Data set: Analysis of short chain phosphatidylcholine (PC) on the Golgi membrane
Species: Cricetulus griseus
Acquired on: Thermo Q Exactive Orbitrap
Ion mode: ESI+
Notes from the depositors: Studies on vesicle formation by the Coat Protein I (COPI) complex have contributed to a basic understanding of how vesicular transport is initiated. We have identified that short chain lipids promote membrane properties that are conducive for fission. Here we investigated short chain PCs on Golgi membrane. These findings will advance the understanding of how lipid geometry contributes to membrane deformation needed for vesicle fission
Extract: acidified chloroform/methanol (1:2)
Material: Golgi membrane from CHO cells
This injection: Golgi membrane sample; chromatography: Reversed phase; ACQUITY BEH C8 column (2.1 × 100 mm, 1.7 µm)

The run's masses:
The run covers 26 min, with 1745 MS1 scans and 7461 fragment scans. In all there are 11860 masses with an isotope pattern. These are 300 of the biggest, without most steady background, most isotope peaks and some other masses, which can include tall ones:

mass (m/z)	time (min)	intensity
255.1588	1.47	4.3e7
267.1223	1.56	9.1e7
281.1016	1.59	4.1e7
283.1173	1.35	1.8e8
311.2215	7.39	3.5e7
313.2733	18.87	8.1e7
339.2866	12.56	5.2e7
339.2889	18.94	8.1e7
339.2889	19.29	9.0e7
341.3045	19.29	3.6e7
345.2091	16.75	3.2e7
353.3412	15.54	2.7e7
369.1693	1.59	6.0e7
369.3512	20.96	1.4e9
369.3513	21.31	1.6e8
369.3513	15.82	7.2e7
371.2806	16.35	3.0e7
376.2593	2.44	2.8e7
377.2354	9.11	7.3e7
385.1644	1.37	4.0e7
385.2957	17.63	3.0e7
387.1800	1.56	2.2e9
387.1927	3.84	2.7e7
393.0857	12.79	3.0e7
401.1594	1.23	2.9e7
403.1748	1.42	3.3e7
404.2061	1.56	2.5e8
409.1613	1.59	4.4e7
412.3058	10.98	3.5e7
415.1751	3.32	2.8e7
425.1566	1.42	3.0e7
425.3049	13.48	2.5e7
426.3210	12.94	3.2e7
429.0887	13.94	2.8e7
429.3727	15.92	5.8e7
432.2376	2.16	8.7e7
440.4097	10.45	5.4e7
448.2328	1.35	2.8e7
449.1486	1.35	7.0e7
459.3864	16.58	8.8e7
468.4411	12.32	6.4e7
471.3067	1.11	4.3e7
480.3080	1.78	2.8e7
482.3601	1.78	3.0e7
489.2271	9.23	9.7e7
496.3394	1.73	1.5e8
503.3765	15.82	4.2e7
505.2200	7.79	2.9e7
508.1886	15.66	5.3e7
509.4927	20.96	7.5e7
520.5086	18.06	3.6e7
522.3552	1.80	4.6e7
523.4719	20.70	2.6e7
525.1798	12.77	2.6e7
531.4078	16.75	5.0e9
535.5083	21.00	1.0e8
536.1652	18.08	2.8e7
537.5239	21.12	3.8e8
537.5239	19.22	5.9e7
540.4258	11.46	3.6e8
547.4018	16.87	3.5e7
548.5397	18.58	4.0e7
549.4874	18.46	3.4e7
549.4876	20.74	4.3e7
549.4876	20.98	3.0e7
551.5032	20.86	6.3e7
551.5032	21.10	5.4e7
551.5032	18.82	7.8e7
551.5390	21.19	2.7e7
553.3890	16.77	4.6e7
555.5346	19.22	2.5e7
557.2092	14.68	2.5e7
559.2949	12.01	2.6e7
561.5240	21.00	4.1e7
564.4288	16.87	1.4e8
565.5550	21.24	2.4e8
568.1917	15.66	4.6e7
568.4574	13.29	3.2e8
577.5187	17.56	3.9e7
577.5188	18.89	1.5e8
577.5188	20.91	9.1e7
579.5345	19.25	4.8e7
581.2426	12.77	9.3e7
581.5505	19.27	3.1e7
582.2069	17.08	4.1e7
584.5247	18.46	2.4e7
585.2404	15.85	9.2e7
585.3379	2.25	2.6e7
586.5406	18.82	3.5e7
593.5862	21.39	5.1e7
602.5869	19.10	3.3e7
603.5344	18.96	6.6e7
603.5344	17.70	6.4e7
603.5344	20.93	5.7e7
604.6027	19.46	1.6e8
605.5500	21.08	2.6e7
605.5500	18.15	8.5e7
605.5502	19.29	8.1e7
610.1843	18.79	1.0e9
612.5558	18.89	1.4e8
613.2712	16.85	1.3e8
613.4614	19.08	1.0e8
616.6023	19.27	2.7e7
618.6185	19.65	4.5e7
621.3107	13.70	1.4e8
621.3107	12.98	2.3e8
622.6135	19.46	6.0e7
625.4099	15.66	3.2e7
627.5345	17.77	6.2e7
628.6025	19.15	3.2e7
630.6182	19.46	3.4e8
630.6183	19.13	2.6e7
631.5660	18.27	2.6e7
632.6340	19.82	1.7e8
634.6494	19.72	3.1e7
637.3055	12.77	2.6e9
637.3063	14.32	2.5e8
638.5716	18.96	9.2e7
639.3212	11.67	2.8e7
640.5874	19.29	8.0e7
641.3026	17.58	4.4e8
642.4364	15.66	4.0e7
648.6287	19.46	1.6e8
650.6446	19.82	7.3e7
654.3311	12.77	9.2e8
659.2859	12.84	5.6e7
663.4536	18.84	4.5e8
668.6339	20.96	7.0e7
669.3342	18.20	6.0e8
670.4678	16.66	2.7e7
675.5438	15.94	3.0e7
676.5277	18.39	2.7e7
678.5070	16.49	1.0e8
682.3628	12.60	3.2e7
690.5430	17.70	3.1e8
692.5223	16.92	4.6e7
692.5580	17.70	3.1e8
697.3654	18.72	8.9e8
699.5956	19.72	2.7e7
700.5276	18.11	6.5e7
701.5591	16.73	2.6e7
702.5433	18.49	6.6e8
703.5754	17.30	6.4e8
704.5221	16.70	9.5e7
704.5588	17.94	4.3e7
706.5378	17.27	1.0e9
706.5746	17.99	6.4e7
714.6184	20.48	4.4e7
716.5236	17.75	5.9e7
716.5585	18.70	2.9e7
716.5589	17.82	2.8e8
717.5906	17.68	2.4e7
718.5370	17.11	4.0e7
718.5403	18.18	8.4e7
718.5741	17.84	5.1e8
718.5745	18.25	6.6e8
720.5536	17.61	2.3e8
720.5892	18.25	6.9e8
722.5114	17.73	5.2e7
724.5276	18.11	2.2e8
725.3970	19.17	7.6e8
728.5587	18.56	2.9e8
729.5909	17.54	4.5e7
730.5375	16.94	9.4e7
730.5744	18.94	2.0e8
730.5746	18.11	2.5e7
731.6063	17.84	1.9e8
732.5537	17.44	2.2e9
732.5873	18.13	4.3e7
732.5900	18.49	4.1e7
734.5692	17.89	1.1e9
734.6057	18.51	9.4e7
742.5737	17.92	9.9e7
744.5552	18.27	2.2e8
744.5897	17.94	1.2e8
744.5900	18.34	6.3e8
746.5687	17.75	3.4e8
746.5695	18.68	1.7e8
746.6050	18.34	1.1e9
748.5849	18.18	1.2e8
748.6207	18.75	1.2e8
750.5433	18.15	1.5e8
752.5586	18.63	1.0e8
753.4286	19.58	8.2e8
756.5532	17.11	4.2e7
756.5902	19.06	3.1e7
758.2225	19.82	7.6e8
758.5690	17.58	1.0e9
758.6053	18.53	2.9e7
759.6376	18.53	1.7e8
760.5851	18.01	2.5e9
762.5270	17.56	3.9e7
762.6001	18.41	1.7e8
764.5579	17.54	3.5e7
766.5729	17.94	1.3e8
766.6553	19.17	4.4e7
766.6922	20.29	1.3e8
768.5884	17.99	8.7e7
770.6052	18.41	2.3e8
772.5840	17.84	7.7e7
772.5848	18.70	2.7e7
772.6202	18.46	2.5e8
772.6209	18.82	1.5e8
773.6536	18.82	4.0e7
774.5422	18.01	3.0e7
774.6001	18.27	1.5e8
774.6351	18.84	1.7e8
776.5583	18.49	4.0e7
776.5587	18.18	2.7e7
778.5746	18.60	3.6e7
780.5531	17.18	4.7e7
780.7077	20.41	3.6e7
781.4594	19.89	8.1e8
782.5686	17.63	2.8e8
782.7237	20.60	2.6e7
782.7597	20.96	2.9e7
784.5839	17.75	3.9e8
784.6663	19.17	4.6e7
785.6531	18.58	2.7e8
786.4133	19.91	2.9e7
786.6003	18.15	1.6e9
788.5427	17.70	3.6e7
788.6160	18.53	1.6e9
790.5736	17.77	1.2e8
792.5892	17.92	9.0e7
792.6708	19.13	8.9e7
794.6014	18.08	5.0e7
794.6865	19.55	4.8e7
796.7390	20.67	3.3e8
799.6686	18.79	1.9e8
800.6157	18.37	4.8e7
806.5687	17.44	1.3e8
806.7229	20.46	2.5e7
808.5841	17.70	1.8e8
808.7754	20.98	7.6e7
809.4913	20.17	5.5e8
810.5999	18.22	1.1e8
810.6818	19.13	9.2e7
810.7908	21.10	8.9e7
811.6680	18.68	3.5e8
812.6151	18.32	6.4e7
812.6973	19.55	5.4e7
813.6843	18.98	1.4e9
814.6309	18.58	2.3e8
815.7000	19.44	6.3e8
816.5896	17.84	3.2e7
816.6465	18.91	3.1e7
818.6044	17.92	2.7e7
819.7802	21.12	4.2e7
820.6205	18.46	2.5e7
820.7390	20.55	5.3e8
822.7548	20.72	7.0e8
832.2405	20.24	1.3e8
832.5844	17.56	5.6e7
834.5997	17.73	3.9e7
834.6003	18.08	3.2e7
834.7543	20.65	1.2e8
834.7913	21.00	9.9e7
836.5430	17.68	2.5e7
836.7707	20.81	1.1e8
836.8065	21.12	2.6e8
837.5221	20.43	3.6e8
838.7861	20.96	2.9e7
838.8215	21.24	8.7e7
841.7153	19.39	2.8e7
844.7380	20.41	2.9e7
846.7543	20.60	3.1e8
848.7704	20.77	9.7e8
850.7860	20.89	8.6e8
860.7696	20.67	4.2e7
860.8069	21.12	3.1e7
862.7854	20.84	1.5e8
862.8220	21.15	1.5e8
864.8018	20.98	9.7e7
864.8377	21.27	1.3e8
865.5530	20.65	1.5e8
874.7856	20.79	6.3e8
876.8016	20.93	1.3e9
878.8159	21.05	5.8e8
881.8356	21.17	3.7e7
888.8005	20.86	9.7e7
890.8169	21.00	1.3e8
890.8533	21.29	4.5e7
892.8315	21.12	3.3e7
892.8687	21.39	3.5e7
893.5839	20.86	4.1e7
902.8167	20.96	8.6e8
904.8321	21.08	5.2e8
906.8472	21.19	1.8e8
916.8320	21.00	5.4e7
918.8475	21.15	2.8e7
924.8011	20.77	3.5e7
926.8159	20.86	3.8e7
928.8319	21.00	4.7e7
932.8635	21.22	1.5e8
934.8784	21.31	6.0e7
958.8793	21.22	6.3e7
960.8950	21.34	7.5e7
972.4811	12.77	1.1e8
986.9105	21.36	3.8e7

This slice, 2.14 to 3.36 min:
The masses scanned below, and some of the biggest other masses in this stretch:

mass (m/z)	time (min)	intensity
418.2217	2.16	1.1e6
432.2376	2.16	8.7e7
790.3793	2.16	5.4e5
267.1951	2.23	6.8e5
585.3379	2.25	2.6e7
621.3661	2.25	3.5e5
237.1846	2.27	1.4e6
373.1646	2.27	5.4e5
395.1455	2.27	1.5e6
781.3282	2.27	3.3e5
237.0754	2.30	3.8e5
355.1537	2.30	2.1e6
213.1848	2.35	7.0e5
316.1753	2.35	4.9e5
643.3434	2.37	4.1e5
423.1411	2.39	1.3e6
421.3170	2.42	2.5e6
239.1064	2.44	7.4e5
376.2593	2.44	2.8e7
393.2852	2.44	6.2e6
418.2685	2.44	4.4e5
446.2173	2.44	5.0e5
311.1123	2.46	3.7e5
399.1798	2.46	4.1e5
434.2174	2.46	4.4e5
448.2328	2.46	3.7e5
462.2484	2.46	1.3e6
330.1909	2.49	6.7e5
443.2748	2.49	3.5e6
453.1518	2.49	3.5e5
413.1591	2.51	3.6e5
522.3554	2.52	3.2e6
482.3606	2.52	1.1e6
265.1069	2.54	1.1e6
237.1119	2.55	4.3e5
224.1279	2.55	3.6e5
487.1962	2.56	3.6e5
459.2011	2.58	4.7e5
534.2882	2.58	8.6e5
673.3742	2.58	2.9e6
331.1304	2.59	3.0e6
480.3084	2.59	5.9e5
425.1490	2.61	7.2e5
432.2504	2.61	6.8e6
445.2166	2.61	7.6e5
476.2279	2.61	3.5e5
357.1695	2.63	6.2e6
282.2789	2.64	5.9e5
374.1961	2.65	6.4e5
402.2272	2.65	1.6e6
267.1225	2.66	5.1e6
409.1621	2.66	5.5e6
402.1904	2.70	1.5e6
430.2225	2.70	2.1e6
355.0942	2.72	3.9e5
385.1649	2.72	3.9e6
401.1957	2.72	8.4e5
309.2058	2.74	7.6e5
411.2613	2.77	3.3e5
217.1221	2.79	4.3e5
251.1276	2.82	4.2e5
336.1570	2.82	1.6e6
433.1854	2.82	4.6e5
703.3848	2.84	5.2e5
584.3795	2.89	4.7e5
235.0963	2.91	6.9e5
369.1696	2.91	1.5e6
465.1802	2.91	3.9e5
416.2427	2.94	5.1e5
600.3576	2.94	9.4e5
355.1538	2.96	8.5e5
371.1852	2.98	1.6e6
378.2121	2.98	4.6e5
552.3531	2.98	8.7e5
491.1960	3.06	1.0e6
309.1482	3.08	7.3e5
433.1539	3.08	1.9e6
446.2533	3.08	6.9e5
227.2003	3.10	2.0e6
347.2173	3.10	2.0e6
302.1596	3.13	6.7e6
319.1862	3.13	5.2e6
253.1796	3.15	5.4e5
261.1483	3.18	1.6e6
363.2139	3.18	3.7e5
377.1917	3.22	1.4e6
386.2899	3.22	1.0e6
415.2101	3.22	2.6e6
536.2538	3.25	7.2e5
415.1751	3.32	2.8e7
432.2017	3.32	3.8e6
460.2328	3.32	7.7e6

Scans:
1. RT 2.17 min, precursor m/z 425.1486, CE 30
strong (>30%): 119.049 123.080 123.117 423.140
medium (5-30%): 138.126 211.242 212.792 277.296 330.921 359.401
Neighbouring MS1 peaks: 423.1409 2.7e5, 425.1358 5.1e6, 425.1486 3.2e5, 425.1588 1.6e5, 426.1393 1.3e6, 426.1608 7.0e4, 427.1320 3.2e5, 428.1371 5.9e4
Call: By mass alone: 123.080 C8H11O+. The spectrum may be mixed.

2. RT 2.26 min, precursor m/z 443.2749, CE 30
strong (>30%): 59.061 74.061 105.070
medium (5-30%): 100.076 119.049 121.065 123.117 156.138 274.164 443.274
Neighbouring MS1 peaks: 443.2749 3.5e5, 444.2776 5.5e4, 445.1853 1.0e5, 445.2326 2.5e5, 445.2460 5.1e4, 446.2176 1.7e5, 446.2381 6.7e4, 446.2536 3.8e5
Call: C22H39N2O7+; most likely C22H38N2O7 as [M+H]+. No structure assigned. A better scan would help confirm this. (p = 0.72).
Peak formulas, by exact mass: m/z 59.061 C2H7N2+; m/z 74.061 C3H8NO+; m/z 100.076 C5H10NO+; m/z 105.070 C8H9+; m/z 119.049 C8H7O+; m/z 121.065 C8H9O+; m/z 156.138 C9H18NO+; m/z 443.274 C22H39N2O7+ (precursor)

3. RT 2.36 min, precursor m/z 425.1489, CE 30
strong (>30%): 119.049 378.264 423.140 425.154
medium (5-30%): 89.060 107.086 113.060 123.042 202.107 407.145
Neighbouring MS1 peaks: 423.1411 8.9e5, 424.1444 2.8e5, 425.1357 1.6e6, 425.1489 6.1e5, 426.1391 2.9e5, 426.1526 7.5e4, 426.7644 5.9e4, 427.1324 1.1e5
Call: By mass alone: 113.060 C6H9O2+, 107.086 C8H11+, 89.060 C4H9O2+. The spectrum may be mixed.

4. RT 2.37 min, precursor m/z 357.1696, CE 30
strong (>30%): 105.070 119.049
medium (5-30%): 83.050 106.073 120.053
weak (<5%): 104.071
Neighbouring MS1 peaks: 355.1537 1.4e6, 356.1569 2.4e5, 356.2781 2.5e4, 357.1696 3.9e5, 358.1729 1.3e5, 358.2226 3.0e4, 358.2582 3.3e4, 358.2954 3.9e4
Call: C21H25O5+; most likely C21H24O5 as [M+H]+. No structure assigned. (p = 0.71).
Structure candidates for C21H24O5 [M+H]+, most likely first: Cc1ccc(C2OC(CO)C3OC(c4ccc(C)cc4)OCC3O2)cc1 (in silico) (12%); other (88%)
Peak formulas, by exact mass: m/z 83.050 C5H7O+; m/z 105.070 C8H9+; m/z 119.049 C8H7O+

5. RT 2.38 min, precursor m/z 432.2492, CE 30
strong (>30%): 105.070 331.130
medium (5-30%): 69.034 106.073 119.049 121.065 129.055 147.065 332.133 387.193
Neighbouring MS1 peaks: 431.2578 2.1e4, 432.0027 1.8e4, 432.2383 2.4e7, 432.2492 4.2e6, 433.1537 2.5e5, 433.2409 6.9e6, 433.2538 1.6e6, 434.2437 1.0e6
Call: Formula candidates: C23H34N3O5+ 0.51. The first would be C23H33N3O5 as [M+H]+. Assuming C23H34N3O5+: fragment formulas: 387.193 C21H27N2O5+, 331.130 C17H19N2O5+, 147.065 C6H11O4+, 129.055 C6H9O3+, 121.065 C8H9O+, 119.049 C8H7O+, 105.070 C8H9+, 69.034 C4H5O+. The spectrum may be mixed.

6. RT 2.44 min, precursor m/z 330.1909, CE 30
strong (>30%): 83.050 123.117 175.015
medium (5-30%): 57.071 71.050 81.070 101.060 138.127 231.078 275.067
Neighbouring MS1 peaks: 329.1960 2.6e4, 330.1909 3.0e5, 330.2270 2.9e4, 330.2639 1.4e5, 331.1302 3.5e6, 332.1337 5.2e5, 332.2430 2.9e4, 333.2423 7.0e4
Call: Tentative composition C16H28NO6+. (p = 0.67).
Peak formulas, by exact mass: m/z 57.071 C4H9+; m/z 71.050 C4H7O+; m/z 81.070 C6H9+; m/z 83.050 C5H7O+; m/z 101.060 C5H9O2+; m/z 138.127 C9H16N+

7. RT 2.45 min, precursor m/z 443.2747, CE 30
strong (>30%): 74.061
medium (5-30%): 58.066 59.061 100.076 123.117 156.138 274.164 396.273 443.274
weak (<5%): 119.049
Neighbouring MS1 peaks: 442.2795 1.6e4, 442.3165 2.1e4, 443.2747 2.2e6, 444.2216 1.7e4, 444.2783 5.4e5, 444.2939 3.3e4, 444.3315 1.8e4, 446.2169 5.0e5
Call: C22H39N2O7+; most likely C22H38N2O7 as [M+H]+. No structure assigned. (p = 0.76).
Peak formulas, by exact mass: m/z 58.066 C3H8N+; m/z 59.061 C2H7N2+; m/z 74.061 C3H8NO+; m/z 100.076 C5H10NO+; m/z 119.049 C8H7O+; m/z 156.138 C9H18NO+; m/z 443.274 C22H39N2O7+ (precursor)

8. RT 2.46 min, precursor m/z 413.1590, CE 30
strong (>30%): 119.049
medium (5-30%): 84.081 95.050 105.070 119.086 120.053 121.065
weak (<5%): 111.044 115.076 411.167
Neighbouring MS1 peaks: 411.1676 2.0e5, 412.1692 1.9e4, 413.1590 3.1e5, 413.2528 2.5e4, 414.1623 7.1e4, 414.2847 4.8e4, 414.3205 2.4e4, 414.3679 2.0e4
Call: By mass alone: 121.065 C8H9O+, 119.086 C9H11+, 105.070 C8H9+, 95.050 C6H7O+, 84.081 C5H10N+.

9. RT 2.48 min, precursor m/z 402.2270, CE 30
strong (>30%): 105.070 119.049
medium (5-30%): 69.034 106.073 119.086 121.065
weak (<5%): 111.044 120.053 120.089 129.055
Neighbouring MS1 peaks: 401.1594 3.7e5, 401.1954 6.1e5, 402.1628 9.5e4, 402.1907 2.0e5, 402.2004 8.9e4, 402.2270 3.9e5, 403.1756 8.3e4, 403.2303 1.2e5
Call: Tentative composition C23H32NO5+. A better scan would help confirm this. (p = 0.69) The spectrum may be mixed.
Peak formulas, by exact mass: m/z 69.034 C4H5O+; m/z 105.070 C8H9+; m/z 119.049 C8H7O+; m/z 119.086 C9H11+; m/z 121.065 C8H9O+; m/z 129.055 C6H9O3+

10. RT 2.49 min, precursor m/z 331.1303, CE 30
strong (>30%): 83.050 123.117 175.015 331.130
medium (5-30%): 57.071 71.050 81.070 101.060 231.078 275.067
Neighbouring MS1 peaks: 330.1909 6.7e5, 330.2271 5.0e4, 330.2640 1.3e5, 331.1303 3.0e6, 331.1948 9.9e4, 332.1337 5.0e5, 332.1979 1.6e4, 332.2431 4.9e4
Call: Tentative composition C12H24N2NaO5S+. This spectrum alone may not be enough to confirm it. (p = 0.64).
Peak formulas, by exact mass: m/z 57.071 C4H9+; m/z 71.050 C4H7O+; m/z 81.070 C6H9+; m/z 83.050 C5H7O+; m/z 101.060 C5H9O2+; m/z 231.078 C7H16N2NaO3S+; m/z 275.067 C8H16N2NaO5S+ (loss of C4H8); m/z 331.130 C12H24N2NaO5S+ (precursor)

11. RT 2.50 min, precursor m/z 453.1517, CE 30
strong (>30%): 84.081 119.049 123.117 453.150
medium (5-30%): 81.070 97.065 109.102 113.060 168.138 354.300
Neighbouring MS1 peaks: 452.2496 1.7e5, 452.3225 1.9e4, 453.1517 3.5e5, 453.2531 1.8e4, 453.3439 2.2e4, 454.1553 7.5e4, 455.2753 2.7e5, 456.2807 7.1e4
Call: By mass alone: 113.060 C6H9O2+, 109.102 C8H13+, 97.065 C6H9O+, 84.081 C5H10N+, 81.070 C6H9+. Formula candidates: C24H22N4NaO4+ 0.24.

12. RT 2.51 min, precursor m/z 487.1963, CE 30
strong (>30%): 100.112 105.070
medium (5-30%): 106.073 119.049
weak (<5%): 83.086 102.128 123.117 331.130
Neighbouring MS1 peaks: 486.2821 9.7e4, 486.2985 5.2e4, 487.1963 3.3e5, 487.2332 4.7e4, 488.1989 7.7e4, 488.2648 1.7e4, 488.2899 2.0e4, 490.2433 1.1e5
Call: By mass alone: 105.070 C8H9+, 100.112 C6H14N+.

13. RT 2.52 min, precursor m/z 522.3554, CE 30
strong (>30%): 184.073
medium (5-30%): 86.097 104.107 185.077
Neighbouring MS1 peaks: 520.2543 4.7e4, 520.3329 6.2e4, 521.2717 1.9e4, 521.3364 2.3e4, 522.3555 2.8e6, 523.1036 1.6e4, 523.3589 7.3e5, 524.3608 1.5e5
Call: LPC 18:1, C26H52NO7P, [M+H]+; lysophosphatidylcholine by its class-specific fragments.
Peak formulas, by exact mass: m/z 86.097 C5H12N+; m/z 104.107 C5H14NO+; m/z 184.073 C5H15NO4P+

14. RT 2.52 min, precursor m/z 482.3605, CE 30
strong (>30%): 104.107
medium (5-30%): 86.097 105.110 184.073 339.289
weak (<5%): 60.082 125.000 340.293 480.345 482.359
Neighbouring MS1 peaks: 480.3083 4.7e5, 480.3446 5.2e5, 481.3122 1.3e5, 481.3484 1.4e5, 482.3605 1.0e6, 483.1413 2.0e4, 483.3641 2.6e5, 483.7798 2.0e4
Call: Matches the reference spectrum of LPC O-16:0: C24H52NO6P, ion [M+H]+.
Peak formulas, by exact mass: m/z 60.082 C3H10N+; m/z 86.097 C5H12N+; m/z 104.107 C5H14NO+; m/z 125.000 C2H6O4P+; m/z 184.073 C5H15NO4P+; m/z 482.359 C24H53NO6P+ (precursor)

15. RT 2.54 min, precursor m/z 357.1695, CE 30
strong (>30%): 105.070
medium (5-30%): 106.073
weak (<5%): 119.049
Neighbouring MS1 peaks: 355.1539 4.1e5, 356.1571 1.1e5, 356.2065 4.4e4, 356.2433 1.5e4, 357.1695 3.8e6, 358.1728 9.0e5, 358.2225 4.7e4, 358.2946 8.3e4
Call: C21H25O5+; most likely C21H24O5 as [M+H]+. No structure assigned. (p = 0.73).
Structure candidates for C21H24O5 [M+H]+, most likely first: Cc1ccc(C2OC(CO)C3OC(c4ccc(C)cc4)OCC3O2)cc1 (in silico) (12%); other (88%)
Peak formulas, by exact mass: m/z 105.070 C8H9+; m/z 119.049 C8H7O+

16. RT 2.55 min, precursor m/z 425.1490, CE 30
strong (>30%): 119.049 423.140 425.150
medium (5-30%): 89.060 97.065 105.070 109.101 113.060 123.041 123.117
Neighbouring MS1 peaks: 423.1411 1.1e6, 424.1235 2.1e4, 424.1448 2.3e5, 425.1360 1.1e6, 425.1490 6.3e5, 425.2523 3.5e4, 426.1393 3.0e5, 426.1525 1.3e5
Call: By mass alone: 113.060 C6H9O2+, 109.101 C8H13+, 105.070 C8H9+, 97.065 C6H9O+, 89.060 C4H9O2+. The spectrum may be mixed.

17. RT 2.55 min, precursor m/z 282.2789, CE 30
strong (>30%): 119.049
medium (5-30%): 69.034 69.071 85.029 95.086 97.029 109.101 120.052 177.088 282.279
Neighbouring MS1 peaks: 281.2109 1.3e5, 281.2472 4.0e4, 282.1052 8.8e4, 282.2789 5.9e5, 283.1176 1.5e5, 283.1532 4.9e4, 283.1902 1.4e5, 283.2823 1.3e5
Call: Tentative composition C18H36NO+.

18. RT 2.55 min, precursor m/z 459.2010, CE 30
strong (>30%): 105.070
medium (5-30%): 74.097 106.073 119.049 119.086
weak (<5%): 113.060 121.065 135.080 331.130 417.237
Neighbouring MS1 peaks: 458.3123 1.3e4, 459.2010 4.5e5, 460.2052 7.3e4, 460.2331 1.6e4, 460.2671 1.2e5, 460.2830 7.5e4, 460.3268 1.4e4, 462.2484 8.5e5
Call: By mass alone: 119.086 C9H11+, 105.070 C8H9+, 74.097 C4H12N+.

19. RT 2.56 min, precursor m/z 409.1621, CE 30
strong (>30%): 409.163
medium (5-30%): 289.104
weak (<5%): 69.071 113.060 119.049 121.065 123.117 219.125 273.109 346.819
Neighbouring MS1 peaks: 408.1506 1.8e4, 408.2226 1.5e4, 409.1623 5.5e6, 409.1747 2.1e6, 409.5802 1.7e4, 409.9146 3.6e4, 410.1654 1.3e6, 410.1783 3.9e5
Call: Tentative composition C22H26NaO6+.

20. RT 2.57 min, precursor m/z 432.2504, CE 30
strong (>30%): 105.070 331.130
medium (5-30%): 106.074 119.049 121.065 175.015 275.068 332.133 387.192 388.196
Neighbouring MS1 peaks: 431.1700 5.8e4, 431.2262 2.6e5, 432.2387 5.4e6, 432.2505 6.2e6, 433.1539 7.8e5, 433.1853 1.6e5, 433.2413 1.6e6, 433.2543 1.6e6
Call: Losses from the precursor: C2H7N to 387.192. Formula candidates: C21H39NO6P+ 0.51. The first would be C21H38NO6P as [M+H]+. Assuming C21H39NO6P+: fragments: 387.192 C19H32O6P+, 331.130 C15H24O6P+, 275.068 C11H16O6P+, 175.015 C6H8O4P+, 121.065 C8H9O+, 119.049 C8H7O+, 105.070 C8H9+.

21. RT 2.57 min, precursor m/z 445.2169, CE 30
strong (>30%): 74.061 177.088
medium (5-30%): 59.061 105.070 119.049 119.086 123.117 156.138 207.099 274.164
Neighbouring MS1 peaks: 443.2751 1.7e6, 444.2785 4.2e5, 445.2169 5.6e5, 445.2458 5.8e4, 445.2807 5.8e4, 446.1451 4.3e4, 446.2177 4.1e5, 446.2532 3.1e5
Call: By mass alone: 119.086 C9H11+, 105.070 C8H9+, 74.061 C3H8NO+.

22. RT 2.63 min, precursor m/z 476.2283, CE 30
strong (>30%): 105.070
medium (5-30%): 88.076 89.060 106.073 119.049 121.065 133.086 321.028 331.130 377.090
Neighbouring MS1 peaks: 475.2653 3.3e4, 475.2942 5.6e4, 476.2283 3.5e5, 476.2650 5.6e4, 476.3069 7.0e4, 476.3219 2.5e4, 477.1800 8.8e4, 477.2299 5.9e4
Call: By mass alone: 133.086 C6H13O3+, 121.065 C8H9O+, 105.070 C8H9+, 89.060 C4H9O2+, 88.076 C4H10NO+.

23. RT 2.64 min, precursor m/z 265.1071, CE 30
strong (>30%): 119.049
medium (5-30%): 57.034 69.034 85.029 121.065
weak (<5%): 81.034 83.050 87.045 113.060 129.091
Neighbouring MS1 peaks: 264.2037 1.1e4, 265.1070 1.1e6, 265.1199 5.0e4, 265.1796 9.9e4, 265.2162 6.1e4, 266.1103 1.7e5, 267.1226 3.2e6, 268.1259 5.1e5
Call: The ion is C14H17O5+. (p = 0.99).
Peak formulas, by exact mass: m/z 57.034 C3H5O+; m/z 69.034 C4H5O+; m/z 81.034 C5H5O+; m/z 83.050 C5H7O+; m/z 85.029 C4H5O2+; m/z 87.045 C4H7O2+; m/z 113.060 C6H9O2+; m/z 119.049 C8H7O+; m/z 121.065 C8H9O+

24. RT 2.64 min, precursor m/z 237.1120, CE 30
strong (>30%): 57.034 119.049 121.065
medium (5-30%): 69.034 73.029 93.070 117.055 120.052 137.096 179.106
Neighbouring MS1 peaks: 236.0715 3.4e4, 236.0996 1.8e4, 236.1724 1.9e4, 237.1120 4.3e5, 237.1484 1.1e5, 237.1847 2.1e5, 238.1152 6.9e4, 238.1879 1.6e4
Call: C13H17O4+; most likely C13H16O4 as [M+H]+. No structure assigned. (p = 0.97).
Peak formulas, by exact mass: m/z 57.034 C3H5O+; m/z 69.034 C4H5O+; m/z 73.029 C3H5O2+; m/z 93.070 C7H9+; m/z 117.055 C5H9O3+; m/z 119.049 C8H7O+; m/z 121.065 C8H9O+; m/z 137.096 C9H13O+; m/z 179.106 C11H15O2+ (loss of C2H2O2)

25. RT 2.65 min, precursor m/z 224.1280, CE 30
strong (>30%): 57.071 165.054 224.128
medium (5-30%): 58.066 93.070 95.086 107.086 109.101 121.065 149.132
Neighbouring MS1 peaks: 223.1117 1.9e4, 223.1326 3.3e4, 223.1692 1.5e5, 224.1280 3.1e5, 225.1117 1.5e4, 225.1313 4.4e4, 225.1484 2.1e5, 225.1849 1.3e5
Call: The ion is C12H18NO3+. (p = 0.91).
Peak formulas, by exact mass: m/z 57.071 C4H9+; m/z 93.070 C7H9+; m/z 95.086 C7H11+; m/z 107.086 C8H11+; m/z 109.101 C8H13+; m/z 121.065 C8H9O+; m/z 149.132 C11H17+ (loss of CHNO3); m/z 165.054 C9H9O3+ (loss of C3H9N); m/z 224.128 C12H18NO3+ (precursor)

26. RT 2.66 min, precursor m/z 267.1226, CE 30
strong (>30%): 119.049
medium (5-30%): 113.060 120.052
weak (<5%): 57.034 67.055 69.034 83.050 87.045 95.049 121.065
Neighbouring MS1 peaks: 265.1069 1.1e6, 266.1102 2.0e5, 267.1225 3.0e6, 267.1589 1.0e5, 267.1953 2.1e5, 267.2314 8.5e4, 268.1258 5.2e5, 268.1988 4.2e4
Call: The ion is C14H19O5+. (p = 0.99). Class: Benzene and substituted derivatives.
Peak formulas, by exact mass: m/z 69.034 C4H5O+; m/z 113.060 C6H9O2+; m/z 119.049 C8H7O+; m/z 121.065 C8H9O+

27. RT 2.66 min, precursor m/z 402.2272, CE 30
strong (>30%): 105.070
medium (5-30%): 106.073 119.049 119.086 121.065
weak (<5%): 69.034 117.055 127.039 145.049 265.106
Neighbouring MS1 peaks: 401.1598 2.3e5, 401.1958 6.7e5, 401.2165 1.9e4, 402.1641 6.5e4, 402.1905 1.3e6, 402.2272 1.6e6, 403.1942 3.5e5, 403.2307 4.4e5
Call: Tentative composition C23H32NO5+. (p = 0.70).
Peak formulas, by exact mass: m/z 69.034 C4H5O+; m/z 105.070 C8H9+; m/z 119.049 C8H7O+; m/z 119.086 C9H11+; m/z 121.065 C8H9O+

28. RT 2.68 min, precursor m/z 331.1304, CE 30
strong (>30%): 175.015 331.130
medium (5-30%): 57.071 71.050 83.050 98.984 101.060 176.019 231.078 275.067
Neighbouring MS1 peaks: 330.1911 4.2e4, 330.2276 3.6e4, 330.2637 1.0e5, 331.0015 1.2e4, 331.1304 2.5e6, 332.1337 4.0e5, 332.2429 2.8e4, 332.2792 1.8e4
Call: Losses from the precursor: C4H8 to 275.067. Formula candidates: C15H24O6P+ 0.82; C20H20NaO3+ 0.14. The first would be C15H23O6P as [M+H]+. Assuming C15H24O6P+: assigned ions: 275.067 C11H16O6P+, 231.078 C10H16O4P+, 175.015 C6H8O4P+, 101.060 C5H9O2+, 98.984 H4O4P+, 83.050 C5H7O+, 71.050 C4H7O+, 57.071 C4H9+.

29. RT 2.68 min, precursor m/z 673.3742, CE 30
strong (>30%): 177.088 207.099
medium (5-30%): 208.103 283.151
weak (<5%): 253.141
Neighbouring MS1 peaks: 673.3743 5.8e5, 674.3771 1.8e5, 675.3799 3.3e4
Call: Formula candidates: C33H59N2O8P2+ 0.10.

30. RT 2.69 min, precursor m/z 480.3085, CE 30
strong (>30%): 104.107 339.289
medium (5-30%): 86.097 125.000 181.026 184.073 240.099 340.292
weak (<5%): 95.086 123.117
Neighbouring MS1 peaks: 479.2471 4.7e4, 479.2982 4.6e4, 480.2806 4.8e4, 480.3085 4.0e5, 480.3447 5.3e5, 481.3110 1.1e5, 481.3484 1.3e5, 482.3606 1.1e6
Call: The ion is C23H47NO7P+. (p = 1.00). Class: Glycerophospholipids.
Peak formulas, by exact mass: m/z 86.097 C5H12N+; m/z 95.086 C7H11+; m/z 104.107 C5H14NO+; m/z 125.000 C2H6O4P+; m/z 181.026 C5H10O5P+; m/z 184.073 C5H15NO4P+; m/z 240.099 C8H19NO5P+

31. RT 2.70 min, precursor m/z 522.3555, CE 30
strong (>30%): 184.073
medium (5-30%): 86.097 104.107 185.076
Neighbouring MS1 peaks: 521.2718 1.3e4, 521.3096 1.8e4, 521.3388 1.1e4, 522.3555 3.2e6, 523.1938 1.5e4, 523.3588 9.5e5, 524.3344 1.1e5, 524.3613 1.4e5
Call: LPC 18:1, C26H52NO7P, [M+H]+; lysophosphatidylcholine by its class-specific fragments.
Peak formulas, by exact mass: m/z 86.097 C5H12N+; m/z 104.107 C5H14NO+; m/z 184.073 C5H15NO4P+

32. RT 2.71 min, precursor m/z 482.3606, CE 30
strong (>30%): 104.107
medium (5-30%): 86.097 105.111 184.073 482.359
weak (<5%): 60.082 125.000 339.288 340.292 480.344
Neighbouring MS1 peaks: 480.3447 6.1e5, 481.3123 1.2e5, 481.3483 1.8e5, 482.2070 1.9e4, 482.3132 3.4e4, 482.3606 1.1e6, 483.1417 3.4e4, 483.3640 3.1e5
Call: C24H52NO6P, seen as [M+H]+: LPC O-16:0. Compound class: ether lysophosphatidylcholine.
Peak formulas, by exact mass: m/z 60.082 C3H10N+; m/z 86.097 C5H12N+; m/z 104.107 C5H14NO+; m/z 125.000 C2H6O4P+; m/z 184.073 C5H15NO4P+; m/z 482.359 C24H53NO6P+ (precursor)

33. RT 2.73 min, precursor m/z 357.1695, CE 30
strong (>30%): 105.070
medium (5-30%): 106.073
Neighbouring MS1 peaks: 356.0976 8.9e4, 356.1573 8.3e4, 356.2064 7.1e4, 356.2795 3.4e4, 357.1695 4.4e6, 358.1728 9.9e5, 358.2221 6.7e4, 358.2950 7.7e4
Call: C21H25O5+; most likely C21H24O5 as [M+H]+. No structure assigned. (p = 0.73).
Structure candidates for C21H24O5 [M+H]+, most likely first: Cc1ccc(C2OC(CO)C3OC(c4ccc(C)cc4)OCC3O2)cc1 (in silico) (12%); other (88%)
Peak formulas, by exact mass: m/z 105.070 C8H9+

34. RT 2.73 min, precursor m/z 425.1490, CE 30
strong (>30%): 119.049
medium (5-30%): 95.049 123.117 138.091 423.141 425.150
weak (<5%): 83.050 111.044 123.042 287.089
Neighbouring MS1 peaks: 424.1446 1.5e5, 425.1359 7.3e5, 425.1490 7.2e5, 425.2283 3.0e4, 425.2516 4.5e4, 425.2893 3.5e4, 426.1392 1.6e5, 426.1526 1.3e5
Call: By mass alone: 95.049 C6H7O+. Formula candidates: C26H21N2O4+ 0.33. The spectrum may be mixed.

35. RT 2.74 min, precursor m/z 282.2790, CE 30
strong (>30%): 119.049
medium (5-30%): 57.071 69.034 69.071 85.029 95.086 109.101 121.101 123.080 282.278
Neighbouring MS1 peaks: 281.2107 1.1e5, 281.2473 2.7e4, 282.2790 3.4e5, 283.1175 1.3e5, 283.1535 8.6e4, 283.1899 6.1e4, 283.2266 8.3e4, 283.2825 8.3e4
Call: Tentative composition C18H36NO+.

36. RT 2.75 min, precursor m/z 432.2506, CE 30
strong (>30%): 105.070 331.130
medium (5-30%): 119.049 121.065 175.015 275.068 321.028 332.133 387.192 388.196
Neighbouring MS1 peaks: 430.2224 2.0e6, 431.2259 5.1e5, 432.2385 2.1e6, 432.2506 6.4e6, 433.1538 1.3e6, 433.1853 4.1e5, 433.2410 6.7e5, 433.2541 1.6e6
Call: By mass alone: 121.065 C8H9O+, 105.070 C8H9+.

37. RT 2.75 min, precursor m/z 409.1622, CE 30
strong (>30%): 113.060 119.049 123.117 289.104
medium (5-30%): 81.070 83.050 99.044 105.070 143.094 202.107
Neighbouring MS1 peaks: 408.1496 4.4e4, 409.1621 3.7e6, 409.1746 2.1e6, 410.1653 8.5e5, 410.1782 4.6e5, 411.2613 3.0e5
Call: Tentative composition C22H26NaO6+. (p = 0.61).
Peak formulas, by exact mass: m/z 81.070 C6H9+; m/z 83.050 C5H7O+; m/z 99.044 C5H7O2+; m/z 105.070 C8H9+; m/z 113.060 C6H9O2+; m/z 119.049 C8H7O+; m/z 289.104 C14H18NaO5+

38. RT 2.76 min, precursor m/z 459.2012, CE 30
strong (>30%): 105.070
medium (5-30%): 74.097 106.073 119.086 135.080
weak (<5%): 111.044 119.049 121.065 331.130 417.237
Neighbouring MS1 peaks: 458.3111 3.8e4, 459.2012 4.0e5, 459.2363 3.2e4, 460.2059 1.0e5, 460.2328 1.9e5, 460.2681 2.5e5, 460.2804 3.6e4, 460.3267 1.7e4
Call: By mass alone: 135.080 C9H11O+, 119.086 C9H11+, 105.070 C8H9+, 74.097 C4H12N+.

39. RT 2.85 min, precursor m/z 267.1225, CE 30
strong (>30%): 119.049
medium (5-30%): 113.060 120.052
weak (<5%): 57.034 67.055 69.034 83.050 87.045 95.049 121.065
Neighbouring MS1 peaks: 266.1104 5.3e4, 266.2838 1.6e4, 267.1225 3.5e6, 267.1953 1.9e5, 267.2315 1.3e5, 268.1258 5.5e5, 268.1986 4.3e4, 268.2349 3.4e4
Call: The ion is C14H19O5+. (p = 0.99). Class: Benzene and substituted derivatives.
Peak formulas, by exact mass: m/z 113.060 C6H9O2+; m/z 119.049 C8H7O+; m/z 121.065 C8H9O+

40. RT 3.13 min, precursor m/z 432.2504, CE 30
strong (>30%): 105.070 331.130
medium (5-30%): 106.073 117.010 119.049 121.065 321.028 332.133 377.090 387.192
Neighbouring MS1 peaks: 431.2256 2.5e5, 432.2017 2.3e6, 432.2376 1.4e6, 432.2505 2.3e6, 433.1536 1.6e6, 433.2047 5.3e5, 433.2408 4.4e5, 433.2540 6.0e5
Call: By mass alone: 121.065 C8H9O+, 105.070 C8H9+. The spectrum may be mixed.

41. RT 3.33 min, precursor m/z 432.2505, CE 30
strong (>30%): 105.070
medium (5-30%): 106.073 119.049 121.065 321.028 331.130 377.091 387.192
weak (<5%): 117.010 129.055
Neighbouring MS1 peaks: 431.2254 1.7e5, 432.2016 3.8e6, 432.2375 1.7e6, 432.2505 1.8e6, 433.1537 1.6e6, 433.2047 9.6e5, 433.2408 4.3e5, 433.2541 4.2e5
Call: By mass alone: 121.065 C8H9O+, 105.070 C8H9+. The spectrum may be mixed.

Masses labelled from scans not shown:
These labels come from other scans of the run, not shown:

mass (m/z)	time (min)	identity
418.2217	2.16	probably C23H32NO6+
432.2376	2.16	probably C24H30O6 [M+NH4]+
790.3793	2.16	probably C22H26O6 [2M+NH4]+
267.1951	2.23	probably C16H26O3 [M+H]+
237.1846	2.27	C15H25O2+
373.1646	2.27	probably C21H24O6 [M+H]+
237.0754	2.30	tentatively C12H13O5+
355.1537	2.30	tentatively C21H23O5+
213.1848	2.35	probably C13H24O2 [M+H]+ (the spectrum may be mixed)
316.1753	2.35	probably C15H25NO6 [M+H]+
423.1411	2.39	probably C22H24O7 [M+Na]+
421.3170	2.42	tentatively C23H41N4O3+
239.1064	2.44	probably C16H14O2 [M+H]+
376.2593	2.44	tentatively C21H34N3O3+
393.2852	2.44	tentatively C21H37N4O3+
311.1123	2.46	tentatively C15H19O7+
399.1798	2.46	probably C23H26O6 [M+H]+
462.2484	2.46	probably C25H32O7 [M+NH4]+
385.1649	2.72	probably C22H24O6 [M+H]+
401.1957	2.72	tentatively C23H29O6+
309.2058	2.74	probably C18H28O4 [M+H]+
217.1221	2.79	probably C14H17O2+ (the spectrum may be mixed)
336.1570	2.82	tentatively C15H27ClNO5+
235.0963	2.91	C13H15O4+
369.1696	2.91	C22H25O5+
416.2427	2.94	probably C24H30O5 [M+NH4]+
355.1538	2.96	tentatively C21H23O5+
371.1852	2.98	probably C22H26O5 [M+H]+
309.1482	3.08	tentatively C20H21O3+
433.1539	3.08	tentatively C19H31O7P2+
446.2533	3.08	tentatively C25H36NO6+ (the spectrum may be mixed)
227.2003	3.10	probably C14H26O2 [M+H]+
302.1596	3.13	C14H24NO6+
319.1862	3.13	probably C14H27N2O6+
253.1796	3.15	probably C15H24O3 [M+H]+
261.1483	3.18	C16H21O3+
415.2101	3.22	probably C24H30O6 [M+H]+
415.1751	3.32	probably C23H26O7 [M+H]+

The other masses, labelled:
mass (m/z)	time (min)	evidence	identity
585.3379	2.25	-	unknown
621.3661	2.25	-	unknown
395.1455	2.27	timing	probably [M+Na]+ of the molecule that gives 373.1646 (C21H24O6)
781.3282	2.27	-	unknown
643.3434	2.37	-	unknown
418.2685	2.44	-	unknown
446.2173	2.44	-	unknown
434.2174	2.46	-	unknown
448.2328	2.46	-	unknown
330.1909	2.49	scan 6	tentatively C16H28NO6+
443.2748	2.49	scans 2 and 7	probably C22H38N2O7 [M+H]+
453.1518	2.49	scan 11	unknown
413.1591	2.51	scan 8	unknown
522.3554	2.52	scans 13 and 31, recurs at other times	LPC 18:1, C26H52NO7P [M+H]+ (perhaps background, or a peak's tail)
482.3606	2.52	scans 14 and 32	putatively LPC O-16:0, C24H52NO6P [M+H]+
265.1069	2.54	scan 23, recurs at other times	C14H17O5+ (perhaps background, or a peak's tail)
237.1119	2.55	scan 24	probably C13H16O4 [M+H]+
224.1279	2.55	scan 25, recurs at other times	C12H18NO3+ (perhaps background, or a peak's tail)
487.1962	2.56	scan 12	unknown
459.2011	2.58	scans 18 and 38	unknown
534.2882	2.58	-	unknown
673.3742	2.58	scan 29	unknown
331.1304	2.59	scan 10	tentatively C12H24N2NaO5S+
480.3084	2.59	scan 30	C23H47NO7P+
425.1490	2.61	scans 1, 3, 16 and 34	unknown
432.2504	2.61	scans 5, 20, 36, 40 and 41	unknown
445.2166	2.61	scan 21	unknown
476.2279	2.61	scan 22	unknown
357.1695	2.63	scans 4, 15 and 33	probably C21H24O5 [M+H]+
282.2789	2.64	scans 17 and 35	tentatively C18H36NO+
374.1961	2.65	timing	probably [M+NH4]+ of the molecule that gives 357.1695 (C21H24O5)
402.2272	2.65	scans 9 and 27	tentatively C23H32NO5+ (the spectrum may be mixed)
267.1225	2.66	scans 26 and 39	C14H19O5+
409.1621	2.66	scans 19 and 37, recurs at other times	tentatively C22H26NaO6+ (perhaps background, or a peak's tail)
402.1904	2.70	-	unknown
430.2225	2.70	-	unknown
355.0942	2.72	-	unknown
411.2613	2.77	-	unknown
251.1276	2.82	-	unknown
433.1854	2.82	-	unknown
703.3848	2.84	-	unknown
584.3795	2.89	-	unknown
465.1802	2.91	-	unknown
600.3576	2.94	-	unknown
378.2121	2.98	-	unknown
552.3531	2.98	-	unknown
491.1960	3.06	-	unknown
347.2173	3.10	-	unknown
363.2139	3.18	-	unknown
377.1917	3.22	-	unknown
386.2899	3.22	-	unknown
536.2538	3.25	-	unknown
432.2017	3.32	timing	probably [M+NH4]+ of the molecule that gives 415.1751 (C23H26O7)
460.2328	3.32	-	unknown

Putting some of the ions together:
- At 2.27 min, 2 masses probably come from one molecule, C21H24O6: 373.1646 [M+H]+ and 395.1455 [M+Na]+.
- At 2.63 min, 2 masses probably come from one molecule, C21H24O5: 357.1695 [M+H]+ and 374.1961 [M+NH4]+.
- At 3.32 min, 2 masses probably come from one molecule, C23H26O7: 415.1751 [M+H]+ and 432.2017 [M+NH4]+.